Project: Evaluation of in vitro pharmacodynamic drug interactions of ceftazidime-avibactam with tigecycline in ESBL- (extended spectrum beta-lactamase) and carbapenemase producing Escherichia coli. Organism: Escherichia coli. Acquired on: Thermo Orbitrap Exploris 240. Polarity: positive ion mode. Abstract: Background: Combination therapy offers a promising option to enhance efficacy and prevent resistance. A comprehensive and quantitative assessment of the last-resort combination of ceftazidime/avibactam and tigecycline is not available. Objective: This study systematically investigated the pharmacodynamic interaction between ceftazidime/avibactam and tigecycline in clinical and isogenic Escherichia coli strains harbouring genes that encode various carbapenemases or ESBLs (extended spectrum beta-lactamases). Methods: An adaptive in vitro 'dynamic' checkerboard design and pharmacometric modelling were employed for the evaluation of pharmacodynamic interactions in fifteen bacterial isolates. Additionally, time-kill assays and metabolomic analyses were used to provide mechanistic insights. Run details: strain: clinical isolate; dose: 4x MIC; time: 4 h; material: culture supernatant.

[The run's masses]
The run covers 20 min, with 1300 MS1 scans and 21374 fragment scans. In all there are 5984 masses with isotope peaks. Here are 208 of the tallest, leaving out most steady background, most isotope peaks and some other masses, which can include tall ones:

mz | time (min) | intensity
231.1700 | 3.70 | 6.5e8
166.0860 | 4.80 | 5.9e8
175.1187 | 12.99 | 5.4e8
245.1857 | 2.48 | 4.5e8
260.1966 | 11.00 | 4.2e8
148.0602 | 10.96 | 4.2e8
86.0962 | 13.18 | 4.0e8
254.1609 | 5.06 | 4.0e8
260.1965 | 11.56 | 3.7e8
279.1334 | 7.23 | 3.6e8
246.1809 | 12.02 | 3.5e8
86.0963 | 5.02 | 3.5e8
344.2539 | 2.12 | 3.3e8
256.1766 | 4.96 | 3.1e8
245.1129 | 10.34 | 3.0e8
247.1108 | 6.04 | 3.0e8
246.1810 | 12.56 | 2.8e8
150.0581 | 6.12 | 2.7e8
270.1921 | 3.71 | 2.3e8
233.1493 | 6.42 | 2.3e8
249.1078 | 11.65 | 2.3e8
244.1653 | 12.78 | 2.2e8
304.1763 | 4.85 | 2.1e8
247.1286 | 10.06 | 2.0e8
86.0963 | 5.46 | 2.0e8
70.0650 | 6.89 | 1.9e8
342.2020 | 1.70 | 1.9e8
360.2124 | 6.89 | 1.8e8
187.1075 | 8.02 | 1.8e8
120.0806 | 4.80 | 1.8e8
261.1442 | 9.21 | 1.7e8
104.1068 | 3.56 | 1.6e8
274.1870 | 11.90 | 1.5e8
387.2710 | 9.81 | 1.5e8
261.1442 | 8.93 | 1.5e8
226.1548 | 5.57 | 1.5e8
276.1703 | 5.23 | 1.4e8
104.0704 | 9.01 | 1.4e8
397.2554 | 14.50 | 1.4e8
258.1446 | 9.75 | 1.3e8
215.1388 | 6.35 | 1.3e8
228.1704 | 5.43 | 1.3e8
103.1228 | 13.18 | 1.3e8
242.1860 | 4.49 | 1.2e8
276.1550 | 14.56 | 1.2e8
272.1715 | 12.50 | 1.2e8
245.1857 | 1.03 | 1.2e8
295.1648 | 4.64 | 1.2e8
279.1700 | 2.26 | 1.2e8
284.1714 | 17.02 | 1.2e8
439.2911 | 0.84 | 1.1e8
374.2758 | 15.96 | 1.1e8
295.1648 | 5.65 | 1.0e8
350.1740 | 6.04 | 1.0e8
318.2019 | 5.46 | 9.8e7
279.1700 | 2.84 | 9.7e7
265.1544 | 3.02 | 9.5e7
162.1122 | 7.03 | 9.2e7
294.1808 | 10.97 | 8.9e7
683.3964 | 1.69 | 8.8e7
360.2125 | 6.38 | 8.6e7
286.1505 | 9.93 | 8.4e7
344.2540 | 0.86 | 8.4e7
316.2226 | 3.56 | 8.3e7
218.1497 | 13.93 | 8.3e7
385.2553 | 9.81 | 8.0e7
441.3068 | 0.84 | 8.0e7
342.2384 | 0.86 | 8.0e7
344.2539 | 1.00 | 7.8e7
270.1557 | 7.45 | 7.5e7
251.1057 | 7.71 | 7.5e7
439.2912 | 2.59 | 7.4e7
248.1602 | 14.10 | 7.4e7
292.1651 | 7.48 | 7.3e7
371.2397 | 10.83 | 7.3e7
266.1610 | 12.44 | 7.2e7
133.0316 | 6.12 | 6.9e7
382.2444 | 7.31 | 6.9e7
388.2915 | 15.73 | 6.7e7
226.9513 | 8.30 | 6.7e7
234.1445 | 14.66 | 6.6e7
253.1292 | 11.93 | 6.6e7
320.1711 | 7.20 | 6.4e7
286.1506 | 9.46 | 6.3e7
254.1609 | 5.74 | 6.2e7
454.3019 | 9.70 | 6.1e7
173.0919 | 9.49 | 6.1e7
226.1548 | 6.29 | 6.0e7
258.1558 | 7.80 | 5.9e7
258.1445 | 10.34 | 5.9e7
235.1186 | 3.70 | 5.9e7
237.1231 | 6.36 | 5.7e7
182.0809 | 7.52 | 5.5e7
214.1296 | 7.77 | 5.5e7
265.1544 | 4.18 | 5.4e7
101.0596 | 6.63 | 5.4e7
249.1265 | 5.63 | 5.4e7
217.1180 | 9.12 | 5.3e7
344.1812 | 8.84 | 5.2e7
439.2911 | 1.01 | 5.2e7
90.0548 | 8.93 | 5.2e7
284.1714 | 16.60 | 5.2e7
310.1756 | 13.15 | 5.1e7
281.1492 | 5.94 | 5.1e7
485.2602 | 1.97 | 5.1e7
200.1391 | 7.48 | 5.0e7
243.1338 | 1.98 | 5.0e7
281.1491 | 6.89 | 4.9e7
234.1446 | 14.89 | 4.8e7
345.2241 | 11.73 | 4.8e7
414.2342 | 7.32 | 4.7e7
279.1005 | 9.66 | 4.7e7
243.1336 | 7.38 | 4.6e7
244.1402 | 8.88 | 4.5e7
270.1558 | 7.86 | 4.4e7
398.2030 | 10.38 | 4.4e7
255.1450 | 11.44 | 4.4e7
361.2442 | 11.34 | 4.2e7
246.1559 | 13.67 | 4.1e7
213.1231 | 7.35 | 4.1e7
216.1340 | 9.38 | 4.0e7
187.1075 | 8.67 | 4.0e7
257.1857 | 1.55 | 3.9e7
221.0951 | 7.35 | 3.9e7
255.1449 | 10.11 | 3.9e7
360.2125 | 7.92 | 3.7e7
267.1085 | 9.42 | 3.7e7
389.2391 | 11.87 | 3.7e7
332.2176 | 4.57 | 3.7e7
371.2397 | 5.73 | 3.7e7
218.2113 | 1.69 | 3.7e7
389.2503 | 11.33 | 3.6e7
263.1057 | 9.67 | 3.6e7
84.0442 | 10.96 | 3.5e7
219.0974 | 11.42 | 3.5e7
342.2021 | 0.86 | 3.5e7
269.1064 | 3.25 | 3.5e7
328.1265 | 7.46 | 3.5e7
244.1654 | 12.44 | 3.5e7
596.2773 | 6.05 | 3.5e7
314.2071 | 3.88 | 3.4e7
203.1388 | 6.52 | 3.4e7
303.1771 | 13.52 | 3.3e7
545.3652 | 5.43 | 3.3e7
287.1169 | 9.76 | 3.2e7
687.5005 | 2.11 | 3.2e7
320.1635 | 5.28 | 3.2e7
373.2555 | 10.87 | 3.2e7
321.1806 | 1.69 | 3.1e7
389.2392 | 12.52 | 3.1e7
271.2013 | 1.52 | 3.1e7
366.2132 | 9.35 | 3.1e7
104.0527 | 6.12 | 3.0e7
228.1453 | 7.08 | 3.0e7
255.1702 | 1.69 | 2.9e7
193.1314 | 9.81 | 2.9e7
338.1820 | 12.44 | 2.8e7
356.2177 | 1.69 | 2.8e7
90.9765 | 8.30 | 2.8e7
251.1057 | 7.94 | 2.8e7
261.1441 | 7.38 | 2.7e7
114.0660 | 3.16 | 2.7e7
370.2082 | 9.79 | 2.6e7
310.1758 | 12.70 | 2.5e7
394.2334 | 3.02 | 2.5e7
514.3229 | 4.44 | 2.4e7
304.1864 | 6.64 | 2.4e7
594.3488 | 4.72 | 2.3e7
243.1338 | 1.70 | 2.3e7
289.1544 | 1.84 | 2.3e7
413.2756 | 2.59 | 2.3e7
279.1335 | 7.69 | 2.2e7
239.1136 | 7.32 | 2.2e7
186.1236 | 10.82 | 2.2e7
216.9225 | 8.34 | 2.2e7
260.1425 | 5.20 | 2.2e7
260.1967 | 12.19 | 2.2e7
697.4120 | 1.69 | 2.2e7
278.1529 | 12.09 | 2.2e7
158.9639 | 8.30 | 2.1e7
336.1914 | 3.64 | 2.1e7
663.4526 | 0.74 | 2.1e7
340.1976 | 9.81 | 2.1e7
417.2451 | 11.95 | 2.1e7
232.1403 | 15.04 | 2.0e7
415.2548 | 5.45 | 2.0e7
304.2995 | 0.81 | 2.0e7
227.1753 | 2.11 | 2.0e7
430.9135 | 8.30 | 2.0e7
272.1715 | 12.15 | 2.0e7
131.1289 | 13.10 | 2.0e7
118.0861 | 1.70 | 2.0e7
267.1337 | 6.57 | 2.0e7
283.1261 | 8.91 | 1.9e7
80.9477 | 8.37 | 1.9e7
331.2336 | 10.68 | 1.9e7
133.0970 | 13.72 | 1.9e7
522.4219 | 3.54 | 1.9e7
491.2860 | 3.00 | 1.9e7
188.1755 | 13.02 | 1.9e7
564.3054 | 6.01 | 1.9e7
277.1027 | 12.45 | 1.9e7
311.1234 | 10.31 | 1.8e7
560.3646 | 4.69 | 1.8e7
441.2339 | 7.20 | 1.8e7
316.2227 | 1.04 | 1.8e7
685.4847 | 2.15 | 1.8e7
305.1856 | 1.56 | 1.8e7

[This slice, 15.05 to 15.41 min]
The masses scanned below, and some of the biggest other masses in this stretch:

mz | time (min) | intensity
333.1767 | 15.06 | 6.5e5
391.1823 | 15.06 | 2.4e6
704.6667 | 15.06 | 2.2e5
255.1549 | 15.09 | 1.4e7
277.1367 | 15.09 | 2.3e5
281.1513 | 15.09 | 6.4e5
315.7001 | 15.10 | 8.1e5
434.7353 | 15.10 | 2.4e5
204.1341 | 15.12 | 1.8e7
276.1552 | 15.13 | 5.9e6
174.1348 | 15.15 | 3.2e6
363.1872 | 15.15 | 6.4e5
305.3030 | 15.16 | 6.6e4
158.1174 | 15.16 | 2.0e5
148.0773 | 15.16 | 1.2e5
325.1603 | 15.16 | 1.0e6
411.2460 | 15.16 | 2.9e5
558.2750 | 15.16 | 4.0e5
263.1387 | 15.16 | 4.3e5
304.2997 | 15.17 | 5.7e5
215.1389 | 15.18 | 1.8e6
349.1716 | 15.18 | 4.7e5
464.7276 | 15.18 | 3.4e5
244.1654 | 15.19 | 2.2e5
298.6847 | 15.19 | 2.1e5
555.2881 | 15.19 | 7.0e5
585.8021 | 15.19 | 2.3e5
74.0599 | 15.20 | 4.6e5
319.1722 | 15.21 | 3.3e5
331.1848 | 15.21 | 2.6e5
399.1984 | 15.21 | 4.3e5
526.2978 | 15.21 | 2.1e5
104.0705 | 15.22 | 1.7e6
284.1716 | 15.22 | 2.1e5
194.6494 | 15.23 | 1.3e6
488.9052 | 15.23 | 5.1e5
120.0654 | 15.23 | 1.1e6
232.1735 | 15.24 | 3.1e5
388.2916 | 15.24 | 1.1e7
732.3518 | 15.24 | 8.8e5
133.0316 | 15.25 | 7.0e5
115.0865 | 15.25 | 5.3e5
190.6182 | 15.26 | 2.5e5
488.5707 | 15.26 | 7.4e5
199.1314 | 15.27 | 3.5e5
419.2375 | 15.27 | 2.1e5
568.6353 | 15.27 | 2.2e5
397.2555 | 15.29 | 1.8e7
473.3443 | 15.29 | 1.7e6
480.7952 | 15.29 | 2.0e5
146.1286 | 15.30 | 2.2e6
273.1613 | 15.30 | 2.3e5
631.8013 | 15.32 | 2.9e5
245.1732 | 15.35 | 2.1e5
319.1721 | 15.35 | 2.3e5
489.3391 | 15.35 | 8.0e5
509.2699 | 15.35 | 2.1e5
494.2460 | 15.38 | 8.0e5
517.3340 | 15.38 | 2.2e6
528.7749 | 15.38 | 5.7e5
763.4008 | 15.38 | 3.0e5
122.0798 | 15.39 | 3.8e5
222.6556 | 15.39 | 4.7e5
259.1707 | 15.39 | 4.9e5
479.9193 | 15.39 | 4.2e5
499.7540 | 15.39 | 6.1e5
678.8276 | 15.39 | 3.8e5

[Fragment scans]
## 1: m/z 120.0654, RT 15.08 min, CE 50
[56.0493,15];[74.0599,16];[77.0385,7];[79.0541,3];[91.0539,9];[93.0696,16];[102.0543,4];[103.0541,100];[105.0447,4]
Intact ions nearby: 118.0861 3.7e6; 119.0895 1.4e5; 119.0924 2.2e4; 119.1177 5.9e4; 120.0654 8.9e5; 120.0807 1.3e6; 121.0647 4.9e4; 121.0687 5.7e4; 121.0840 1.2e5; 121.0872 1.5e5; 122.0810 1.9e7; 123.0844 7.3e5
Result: The ion is C4H10NO3+. The spectrum may be mixed.

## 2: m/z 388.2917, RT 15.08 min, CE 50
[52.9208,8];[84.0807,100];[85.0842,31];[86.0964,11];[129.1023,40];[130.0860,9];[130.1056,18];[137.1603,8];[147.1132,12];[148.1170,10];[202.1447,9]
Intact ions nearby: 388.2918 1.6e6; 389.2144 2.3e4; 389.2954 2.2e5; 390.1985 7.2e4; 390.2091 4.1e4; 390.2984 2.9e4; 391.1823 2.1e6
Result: C18H38N5O4+; most likely C18H37N5O4 as [M+H]+. No structure assigned. Confidence 0.74.
Structure candidates for C18H37N5O4 [M+H]+, most likely first: Lys-Lys-Leu, CC(C)CC(NC(=O)C(CCCCN)NC(=O)C(N)CCCCN)C(=O)O 0.06; lysylleucyllysine, CC(C)CC(NC(=O)C(N)CCCCN)C(=O)NC(CCCCN)C(=O)O 0.04; lysylisoleucyllysine, CCC(C)C(NC(=O)C(N)CCCCN)C(=O)NC(CCCCN)C(=O)O 0.03; something else 0.87
Peak formulas, by exact mass: 84.0807 C5H10N+; 86.0964 C5H12N+; 129.1023 C6H13N2O+; 130.0860 C6H12NO2+; 147.1132 C6H15N2O2+

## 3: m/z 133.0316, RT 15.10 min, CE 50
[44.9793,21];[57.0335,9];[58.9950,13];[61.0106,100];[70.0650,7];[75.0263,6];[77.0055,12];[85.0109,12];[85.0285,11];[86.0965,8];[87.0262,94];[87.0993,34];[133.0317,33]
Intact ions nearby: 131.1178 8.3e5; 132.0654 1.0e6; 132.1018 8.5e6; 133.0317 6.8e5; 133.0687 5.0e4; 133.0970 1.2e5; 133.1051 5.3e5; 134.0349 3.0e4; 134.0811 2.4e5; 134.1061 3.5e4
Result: C5H9O2S+; most likely C5H8O2S as [M+H]+. No structure assigned. Confidence 0.73. The spectrum may be mixed.
Structure candidates for C5H8O2S [M+H]+, most likely first: 3-methylsulfanyloxolan-2-one, CSC1CCOC1=O 0.19; something else 0.81
Peak formulas, by exact mass: 44.9793 CHS+ (C4H8O2 lost); 57.0335 C3H5O+ (C2H4OS lost); 58.9950 C2H3S+ (C3H6O2 lost); 61.0106 C2H5S+ (C3H4O2 lost); 75.0263 C3H7S+ (C2H2O2 lost); 77.0055 C2H5OS+ (C3H4O lost); 85.0109 C4H5S+ (CH4O2 lost); 85.0285 C4H5O2+ (CH4S lost); 87.0262 C4H7S+ (CH2O2 lost); 133.0317 precursor

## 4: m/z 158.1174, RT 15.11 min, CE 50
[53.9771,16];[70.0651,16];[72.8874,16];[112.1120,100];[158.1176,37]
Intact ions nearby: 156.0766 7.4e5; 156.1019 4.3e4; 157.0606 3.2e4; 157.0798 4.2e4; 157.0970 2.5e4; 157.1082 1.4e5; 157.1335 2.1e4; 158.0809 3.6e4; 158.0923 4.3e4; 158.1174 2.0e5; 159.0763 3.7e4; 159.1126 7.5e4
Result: C8H16NO2+; most likely C8H15NO2 as [M+H]+. No structure assigned. Confidence 0.85. Likely class: Carboxylic acids and derivatives.
Peak formulas, by exact mass: 70.0651 C4H8N+ (C4H8O2 lost); 112.1120 C7H14N+ (CH2O2 lost); 158.1176 precursor

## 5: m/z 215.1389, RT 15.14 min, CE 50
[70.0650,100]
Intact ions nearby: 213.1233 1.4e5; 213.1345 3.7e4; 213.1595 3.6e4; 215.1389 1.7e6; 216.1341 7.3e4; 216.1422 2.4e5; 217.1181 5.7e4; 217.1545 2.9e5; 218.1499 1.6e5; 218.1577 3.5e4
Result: Likely H-Pro-Val-OH, CC(C)C(NC(=O)C1CCCN1)C(=O)O or a close isomer (C10H18N2O3, [M+H]+). Confidence 0.78. Likely class: Carboxylic acids and derivatives.
Peak formulas, by exact mass: 70.0650 C4H8N+ (C6H11NO3 lost)

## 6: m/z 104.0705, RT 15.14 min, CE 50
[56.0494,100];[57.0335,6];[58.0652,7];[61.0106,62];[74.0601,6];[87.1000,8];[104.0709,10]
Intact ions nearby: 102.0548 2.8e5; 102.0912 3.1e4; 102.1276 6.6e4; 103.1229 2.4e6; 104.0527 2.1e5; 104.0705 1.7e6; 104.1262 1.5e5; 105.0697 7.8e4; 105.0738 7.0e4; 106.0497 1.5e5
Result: C4H10NO2+; most likely C4H9NO2 as [M+H]+. No structure assigned. Confidence 0.86.
Structure candidates for C4H9NO2 [M+H]+, most likely first: (3-aminooxetan-3-yl)methanol, NC1(CO)COC1 0.11; something else 0.89
Peak formulas, by exact mass: 56.0494 C3H6N+ (CH4O2 lost); 57.0335 C3H5O+ (CH5NO lost); 58.0652 C3H8N+ (CH2O2 lost); 74.0601 C3H8NO+ (CH2O lost); 104.0709 precursor

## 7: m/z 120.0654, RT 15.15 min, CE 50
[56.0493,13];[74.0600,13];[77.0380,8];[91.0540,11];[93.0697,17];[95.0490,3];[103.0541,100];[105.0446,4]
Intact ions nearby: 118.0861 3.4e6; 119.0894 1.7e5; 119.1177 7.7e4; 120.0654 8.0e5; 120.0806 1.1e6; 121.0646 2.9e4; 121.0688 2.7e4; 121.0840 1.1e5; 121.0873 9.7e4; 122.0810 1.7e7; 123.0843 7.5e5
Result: The ion is C4H10NO3+. The spectrum may be mixed.

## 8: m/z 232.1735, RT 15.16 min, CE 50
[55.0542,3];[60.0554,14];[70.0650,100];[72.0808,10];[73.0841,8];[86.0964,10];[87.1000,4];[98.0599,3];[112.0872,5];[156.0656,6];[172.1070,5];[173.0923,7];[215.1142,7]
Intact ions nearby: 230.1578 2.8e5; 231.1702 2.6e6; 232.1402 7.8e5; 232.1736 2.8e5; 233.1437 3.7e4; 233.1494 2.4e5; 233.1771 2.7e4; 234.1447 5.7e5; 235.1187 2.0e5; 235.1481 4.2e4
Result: C11H23N2O3+; most likely C11H22N2O3 as [M+H]+. No structure assigned. Confidence 0.81. Likely class: Carboxylic acids and derivatives. What was isolated is the M+1 isotope of that ion. The spectrum may be mixed.

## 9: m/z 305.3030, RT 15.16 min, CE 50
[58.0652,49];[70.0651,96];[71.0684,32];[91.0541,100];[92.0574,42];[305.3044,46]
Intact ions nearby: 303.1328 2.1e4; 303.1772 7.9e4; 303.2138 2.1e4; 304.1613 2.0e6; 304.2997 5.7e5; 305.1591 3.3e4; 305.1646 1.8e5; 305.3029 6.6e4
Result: Benzododecinium, CCCCCCCCCCCC[N+](C)(C)Cc1ccccc1 or a close isomer (C21H38N, [M]+). Confidence 0.90. Likely class: Benzene and substituted derivatives. What was isolated is the M+1 isotope of that ion. The spectrum may be mixed.

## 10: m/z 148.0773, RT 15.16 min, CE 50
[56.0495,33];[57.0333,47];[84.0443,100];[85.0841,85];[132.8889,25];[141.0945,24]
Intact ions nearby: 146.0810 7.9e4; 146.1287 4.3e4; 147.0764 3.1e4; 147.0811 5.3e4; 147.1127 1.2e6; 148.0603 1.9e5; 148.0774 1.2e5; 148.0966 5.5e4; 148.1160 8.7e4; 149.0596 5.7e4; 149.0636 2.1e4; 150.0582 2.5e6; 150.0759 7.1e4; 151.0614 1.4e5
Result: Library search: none. No confident formula. By mass alone: 57.0333 C3H5O+, 56.0495 C3H6N+. The spectrum may be mixed.

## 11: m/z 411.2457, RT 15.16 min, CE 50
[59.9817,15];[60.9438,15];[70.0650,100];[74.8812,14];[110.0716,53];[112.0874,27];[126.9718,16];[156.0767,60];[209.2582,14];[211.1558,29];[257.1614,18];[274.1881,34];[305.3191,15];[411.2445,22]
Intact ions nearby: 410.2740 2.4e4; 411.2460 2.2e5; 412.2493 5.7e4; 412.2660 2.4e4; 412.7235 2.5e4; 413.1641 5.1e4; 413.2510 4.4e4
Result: [M+H]+ of C17H30N8O4; a weak lead is CC(C)C(NC(=O)C(N)CCCN=C(N)N)C(=O)NC(Cc1cnc[nH]1)C(=O)O or something close to it. Confidence 0.65. Likely class: Polypeptides.
Peak formulas, by exact mass: 70.0650 C4H8N+; 110.0716 C5H8N3+; 112.0874 C5H10N3+; 156.0767 C6H10N3O2+; 211.1558 C10H19N4O+; 257.1614 C11H21N4O3+ (C6H10N4O lost); 411.2445 precursor

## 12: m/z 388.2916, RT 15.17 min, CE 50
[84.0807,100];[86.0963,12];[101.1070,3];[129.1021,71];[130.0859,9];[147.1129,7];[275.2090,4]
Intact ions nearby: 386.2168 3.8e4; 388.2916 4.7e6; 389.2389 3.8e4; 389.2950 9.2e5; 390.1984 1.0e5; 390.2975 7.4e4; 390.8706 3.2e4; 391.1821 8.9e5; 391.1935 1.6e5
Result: C18H38N5O4+; most likely C18H37N5O4 as [M+H]+. No structure assigned. Confidence 0.99.
Structure candidates for C18H37N5O4 [M+H]+, most likely first: lysylleucyllysine, CC(C)CC(NC(=O)C(N)CCCCN)C(=O)NC(CCCCN)C(=O)O 0.13; leucyllysyllysine, CC(C)CC(N)C(=O)NC(CCCCN)C(=O)NC(CCCCN)C(=O)O 0.04; lysylisoleucyllysine, CCC(C)C(NC(=O)C(N)CCCCN)C(=O)NC(CCCCN)C(=O)O 0.04; something else 0.79
Peak formulas, by exact mass: 84.0807 C5H10N+; 86.0963 C5H12N+; 129.1021 C6H13N2O+; 130.0859 C6H12NO2+; 147.1129 C6H15N2O2+

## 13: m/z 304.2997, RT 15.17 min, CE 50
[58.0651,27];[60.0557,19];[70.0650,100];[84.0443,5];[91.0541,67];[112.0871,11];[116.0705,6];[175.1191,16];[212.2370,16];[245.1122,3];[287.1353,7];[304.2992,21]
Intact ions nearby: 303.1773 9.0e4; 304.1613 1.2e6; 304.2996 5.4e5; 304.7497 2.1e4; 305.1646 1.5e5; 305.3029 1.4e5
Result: [M]+ of C21H38N; a weak lead is Benzododecinium, CCCCCCCCCCCC[N+](C)(C)Cc1ccccc1 or something close to it. This spectrum alone may not be enough to confirm it. Confidence 0.50. The spectrum may be mixed.
Peak formulas, by exact mass: 58.0651 C3H8N+; 70.0650 C4H8N+; 91.0541 C7H7+; 212.2370 C14H30N+ (C7H8 lost); 304.2992 precursor

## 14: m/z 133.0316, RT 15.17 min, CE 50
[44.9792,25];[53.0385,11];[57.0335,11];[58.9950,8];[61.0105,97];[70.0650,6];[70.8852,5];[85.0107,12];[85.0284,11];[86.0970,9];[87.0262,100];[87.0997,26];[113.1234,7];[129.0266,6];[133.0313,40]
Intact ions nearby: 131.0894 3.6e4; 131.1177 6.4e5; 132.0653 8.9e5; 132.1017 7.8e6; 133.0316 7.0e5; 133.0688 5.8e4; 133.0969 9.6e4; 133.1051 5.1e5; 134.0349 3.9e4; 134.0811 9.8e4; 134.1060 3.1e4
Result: C5H9O2S+; most likely C5H8O2S as [M+H]+. No structure assigned. Confidence 0.73.
Structure candidates for C5H8O2S [M+H]+, most likely first: 3-methylsulfanyloxolan-2-one, CSC1CCOC1=O 0.19; something else 0.81
Peak formulas, by exact mass: 44.9792 CHS+ (C4H8O2 lost); 53.0385 C4H5+ (CH4O2S lost); 57.0335 C3H5O+ (C2H4OS lost); 58.9950 C2H3S+ (C3H6O2 lost); 61.0105 C2H5S+ (C3H4O2 lost); 85.0107 C4H5S+ (CH4O2 lost); 85.0284 C4H5O2+ (CH4S lost); 87.0262 C4H7S+ (CH2O2 lost); 133.0313 precursor

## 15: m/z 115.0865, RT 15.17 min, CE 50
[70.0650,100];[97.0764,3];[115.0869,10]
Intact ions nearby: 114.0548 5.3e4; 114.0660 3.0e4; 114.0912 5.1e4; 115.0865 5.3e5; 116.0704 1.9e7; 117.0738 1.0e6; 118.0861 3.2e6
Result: The ion is C5H11N2O+. Confidence 1.00. Likely class: Carboxylic acids and derivatives.
Structure candidates, most likely first: 3-aminopiperidin-2-one, NC1CCCNC1=O as [M+H]+ 0.27; Ornithine, NCCCC(N)C(=O)O as [M+H-H2O]+ 0.27; prolinamide, NC(=O)C1CCCN1 as [M+H]+ 0.07; something else 0.39
Peak formulas, by exact mass: 70.0650 C4H8N+ (CH3NO lost); 115.0869 precursor

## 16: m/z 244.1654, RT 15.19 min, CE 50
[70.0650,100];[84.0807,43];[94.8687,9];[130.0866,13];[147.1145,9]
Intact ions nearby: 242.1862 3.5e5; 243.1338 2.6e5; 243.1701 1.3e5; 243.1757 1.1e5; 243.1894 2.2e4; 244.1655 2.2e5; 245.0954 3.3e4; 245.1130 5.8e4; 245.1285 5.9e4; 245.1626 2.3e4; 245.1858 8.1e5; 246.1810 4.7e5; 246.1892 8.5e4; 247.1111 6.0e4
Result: [M+H]+ of C11H21N3O3; a weak lead is Lysylproline, NCCCCC(N)C(=O)N1CCCC1C(=O)O or something close to it. Confidence 0.50. Likely class: Carboxylic acids and derivatives.
Structure candidates for C11H21N3O3 [M+H]+, most likely first: Lysylproline, NCCCCC(N)C(=O)N1CCCC1C(=O)O 0.17; prolyllysine, NCCCCC(NC(=O)C1CCCN1)C(=O)O 0.14; something else 0.69
Peak formulas, by exact mass: 70.0650 C4H8N+ (C7H14N2O3 lost); 84.0807 C5H10N+ (C6H12N2O3 lost); 130.0866 C6H12NO2+ (C5H10N2O lost)

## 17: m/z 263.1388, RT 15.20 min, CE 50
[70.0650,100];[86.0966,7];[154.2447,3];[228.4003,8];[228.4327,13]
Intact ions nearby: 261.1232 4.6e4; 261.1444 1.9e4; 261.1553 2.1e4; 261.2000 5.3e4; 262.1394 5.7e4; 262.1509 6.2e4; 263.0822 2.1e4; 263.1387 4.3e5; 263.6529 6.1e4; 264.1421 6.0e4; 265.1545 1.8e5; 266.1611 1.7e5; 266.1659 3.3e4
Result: C14H19N2O3+; most likely C14H18N2O3 as [M+H]+. No structure assigned. Confidence 0.87.
Peak formulas, by exact mass: 70.0650 C4H8N+ (C10H11NO3 lost); 86.0966 C5H12N+ (C9H7NO3 lost)

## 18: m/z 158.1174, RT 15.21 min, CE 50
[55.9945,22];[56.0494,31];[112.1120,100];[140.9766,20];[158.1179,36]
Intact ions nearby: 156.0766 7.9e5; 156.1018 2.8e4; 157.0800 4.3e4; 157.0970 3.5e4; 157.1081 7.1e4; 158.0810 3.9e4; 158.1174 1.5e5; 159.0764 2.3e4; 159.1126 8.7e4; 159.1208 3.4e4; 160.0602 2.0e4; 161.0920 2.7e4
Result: C8H16NO2+; most likely C8H15NO2 as [M+H]+. No structure assigned. Confidence 0.79. Likely class: Carboxylic acids and derivatives.
Peak formulas, by exact mass: 56.0494 C3H6N+ (C5H10O2 lost); 112.1120 C7H14N+ (CH2O2 lost); 158.1179 precursor

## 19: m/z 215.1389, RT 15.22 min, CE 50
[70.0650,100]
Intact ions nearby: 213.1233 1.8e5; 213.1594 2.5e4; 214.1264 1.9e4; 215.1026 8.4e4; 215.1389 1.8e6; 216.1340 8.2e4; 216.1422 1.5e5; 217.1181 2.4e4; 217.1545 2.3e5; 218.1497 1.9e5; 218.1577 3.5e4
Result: Likely H-Pro-Val-OH, CC(C)C(NC(=O)C1CCCN1)C(=O)O or a close isomer (C10H18N2O3, [M+H]+). Confidence 0.78. Likely class: Carboxylic acids and derivatives.
Peak formulas, by exact mass: 70.0650 C4H8N+ (C6H11NO3 lost)

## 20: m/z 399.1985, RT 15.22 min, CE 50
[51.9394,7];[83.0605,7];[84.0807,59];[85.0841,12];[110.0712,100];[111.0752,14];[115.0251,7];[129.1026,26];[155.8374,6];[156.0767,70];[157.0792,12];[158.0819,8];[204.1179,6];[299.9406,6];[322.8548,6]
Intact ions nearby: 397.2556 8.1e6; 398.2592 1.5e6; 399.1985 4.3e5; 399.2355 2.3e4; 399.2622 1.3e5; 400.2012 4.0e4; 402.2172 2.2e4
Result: C16H27N6O6+; most likely C16H26N6O6 as [M+H]+. No structure assigned. Confidence 0.95. Likely class: Polypeptides.
Structure candidates for C16H26N6O6 [M+H]+, most likely first: NCCCCC(NC(=O)C(N)CC(=O)O)C(=O)NC(Cc1cnc[nH]1)C(=O)O 0.08; NCCCCC(N)C(=O)NC(CC(=O)O)C(=O)NC(Cc1cnc[nH]1)C(=O)O 0.04; something else 0.88
Peak formulas, by exact mass: 83.0605 C4H7N2+; 84.0807 C5H10N+; 110.0712 C5H8N3+; 129.1026 C6H13N2O+; 156.0767 C6H10N3O2+

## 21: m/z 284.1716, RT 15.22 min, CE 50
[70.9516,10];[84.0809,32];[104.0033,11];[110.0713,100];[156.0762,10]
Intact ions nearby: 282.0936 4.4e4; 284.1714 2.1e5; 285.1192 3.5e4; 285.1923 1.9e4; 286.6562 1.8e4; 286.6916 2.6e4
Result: [M+H]+ of C12H21N5O3; a weak lead is lysylhistidine, NCCCCC(N)C(=O)NC(Cc1cnc[nH]1)C(=O)O or something close to it. Confidence 0.70. Likely class: Carboxylic acids and derivatives.
Peak formulas, by exact mass: 84.0809 C5H10N+; 110.0713 C5H8N3+ (C7H14N2O3 lost); 156.0762 C6H10N3O2+ (C6H12N2O lost)

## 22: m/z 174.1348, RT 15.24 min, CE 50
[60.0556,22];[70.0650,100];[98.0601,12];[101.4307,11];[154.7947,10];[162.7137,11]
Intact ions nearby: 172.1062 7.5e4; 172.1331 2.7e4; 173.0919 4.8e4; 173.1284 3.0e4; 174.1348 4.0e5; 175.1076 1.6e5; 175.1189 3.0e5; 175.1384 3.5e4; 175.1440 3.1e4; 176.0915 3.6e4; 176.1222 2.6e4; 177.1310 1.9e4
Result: C6H16N5O+; most likely C6H15N5O as [M+H]+. No structure assigned. Confidence 0.99.
Structure candidates for C6H15N5O [M+H]+, most likely first: 2-amino-5-carbamimidamidopentanimidic acid, N=C(N)NCCCC(N)C(N)=O 0.25; something else 0.75
Peak formulas, by exact mass: 70.0650 C4H8N+ (C2H8N4O lost)

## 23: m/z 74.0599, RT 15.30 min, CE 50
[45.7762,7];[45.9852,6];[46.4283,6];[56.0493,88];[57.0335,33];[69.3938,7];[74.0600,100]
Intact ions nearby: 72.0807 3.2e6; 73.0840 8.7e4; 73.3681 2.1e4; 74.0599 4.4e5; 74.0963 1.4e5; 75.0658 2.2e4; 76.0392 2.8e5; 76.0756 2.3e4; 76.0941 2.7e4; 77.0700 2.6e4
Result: The ion is C3H8NO+. Possibly formed in the source. Confidence 1.00.
Peak formulas, by exact mass: 56.0493 C3H6N+ (H2O lost); 57.0335 C3H5O+ (NH3 lost); 74.0600 precursor

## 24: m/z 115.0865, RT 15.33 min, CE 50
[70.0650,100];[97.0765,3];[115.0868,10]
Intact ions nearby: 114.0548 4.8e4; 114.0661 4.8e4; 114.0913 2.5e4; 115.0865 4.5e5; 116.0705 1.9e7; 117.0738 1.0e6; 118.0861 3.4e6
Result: The ion is C5H11N2O+. Confidence 1.00. Likely class: Carboxylic acids and derivatives. Possibly formed in the source.
Peak formulas, by exact mass: 70.0650 C4H8N+ (CH3NO lost); 115.0868 precursor

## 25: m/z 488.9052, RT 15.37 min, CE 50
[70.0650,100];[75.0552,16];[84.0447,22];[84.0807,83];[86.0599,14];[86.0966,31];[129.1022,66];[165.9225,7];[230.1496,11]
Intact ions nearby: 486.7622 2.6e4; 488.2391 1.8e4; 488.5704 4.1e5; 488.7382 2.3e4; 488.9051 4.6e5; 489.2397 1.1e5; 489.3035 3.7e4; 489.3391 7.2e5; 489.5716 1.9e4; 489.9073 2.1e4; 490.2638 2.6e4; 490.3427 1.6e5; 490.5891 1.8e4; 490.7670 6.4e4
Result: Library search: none. No confident formula. By mass alone: 129.1022 C6H13N2O+, 86.0966 C5H12N+, 86.0599 C4H8NO+, 84.0807 C5H10N+, 84.0447 C4H6NO+, 75.0552 C2H7N2O+, 70.0650 C4H8N+. The spectrum may be mixed.

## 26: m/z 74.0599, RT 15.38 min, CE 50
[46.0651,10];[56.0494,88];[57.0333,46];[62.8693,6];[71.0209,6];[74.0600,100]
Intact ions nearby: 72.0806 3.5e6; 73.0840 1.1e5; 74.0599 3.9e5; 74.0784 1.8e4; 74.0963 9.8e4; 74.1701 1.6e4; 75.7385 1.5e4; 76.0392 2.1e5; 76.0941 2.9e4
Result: The ion is C3H8NO+. Possibly formed in the source. Confidence 1.00.
Peak formulas, by exact mass: 46.0651 C2H8N+ (CO lost); 56.0494 C3H6N+ (H2O lost); 57.0333 C3H5O+ (NH3 lost); 74.0600 precursor

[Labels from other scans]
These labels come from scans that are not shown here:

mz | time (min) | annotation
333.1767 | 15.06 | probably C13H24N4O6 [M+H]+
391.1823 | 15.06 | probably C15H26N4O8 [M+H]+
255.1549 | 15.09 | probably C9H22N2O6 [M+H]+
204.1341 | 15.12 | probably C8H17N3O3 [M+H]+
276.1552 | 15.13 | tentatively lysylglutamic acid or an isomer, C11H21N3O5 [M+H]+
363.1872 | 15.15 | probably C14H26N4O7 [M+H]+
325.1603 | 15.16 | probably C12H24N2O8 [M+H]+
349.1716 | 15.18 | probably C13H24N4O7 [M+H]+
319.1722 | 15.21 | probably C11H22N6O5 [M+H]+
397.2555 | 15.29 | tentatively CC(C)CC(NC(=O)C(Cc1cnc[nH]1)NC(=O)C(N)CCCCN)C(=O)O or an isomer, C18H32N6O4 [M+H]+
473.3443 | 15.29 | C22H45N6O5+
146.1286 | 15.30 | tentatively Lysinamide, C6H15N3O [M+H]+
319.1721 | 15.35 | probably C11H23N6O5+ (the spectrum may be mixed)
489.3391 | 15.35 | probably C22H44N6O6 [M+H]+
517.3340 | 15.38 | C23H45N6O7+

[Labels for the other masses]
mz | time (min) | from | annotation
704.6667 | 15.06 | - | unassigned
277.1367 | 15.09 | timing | probably [M+Na]+ of the molecule that gives 255.1549 (C9H22N2O6)
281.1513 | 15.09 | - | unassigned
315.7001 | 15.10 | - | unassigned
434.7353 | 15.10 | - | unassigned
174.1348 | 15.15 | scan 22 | probably C6H15N5O [M+H]+
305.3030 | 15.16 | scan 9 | perhaps an isotope peak of C21H38N+
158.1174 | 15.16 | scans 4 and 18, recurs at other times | probably C8H15NO2 [M+H]+ (perhaps background, or a peak's tail)
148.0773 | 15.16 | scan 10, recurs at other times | unassigned (perhaps background, or a peak's tail)
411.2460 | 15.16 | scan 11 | tentatively CC(C)C(NC(=O)C(N)CCCN=C(N)N)C(=O)NC(Cc1cnc[nH]1)C(=O)O or an isomer, C17H30N8O4 [M+H]+
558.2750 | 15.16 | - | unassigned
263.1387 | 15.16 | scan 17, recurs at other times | probably C14H18N2O3 [M+H]+ (perhaps background, or a peak's tail)
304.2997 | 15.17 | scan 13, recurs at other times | tentatively Benzododecinium or an isomer, C21H38N [M]+ (the spectrum may be mixed), usually a lab contaminant (perhaps background, or a peak's tail)
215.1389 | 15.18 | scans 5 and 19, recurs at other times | likely H-Pro-Val-OH or an isomer, C10H18N2O3 [M+H]+ (perhaps background, or a peak's tail)
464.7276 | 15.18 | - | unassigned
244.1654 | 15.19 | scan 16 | tentatively Lysylproline or an isomer, C11H21N3O3 [M+H]+
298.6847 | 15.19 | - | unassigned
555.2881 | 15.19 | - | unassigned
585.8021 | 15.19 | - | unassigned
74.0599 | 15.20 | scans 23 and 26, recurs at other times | C3H8NO+ (perhaps background, or a peak's tail)
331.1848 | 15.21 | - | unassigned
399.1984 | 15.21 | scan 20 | probably C16H26N6O6 [M+H]+
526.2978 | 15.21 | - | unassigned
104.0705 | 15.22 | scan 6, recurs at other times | probably C4H9NO2 [M+H]+ (perhaps background, or a peak's tail)
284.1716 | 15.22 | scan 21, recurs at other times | tentatively lysylhistidine or an isomer, C12H21N5O3 [M+H]+ (perhaps background, or a peak's tail)
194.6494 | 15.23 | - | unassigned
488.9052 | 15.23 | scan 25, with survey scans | probably an isotope peak of 488.5707
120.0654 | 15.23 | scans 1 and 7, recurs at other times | probably C4H10NO3+ (the spectrum may be mixed) (perhaps background, or a peak's tail)
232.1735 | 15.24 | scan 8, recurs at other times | perhaps an isotope peak of C11H23N2O3+ (perhaps background, or a peak's tail)
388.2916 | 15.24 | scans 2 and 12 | probably C18H37N5O4 [M+H]+
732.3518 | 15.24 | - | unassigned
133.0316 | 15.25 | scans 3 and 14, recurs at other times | probably C5H8O2S [M+H]+ (the spectrum may be mixed) (perhaps background, or a peak's tail)
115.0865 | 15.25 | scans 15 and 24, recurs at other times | C5H11N2O+ (perhaps background, or a peak's tail)
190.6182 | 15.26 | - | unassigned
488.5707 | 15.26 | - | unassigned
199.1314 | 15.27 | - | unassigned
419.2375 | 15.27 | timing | probably [M+Na]+ of the molecule that gives 397.2555 (C18H32N6O4)
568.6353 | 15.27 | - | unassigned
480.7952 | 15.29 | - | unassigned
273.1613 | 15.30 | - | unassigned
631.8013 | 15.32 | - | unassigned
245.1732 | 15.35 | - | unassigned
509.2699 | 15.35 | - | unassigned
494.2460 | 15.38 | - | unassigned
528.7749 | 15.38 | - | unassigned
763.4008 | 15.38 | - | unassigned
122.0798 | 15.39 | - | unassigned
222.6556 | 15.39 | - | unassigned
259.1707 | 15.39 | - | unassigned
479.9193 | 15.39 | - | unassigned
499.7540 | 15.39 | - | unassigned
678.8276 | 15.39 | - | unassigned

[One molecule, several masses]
- At 15.09 min, 2 masses probably come from one molecule, C9H22N2O6: 255.1549 [M+H]+ and 277.1367 [M+Na]+.
- At 15.29 min, 2 masses probably come from one molecule, tentatively CC(C)CC(NC(=O)C(Cc1cnc[nH]1)NC(=O)C(N)CCCCN)C(=O)O or an isomer (C18H32N6O4): 397.2555 [M+H]+ and 419.2375 [M+Na]+.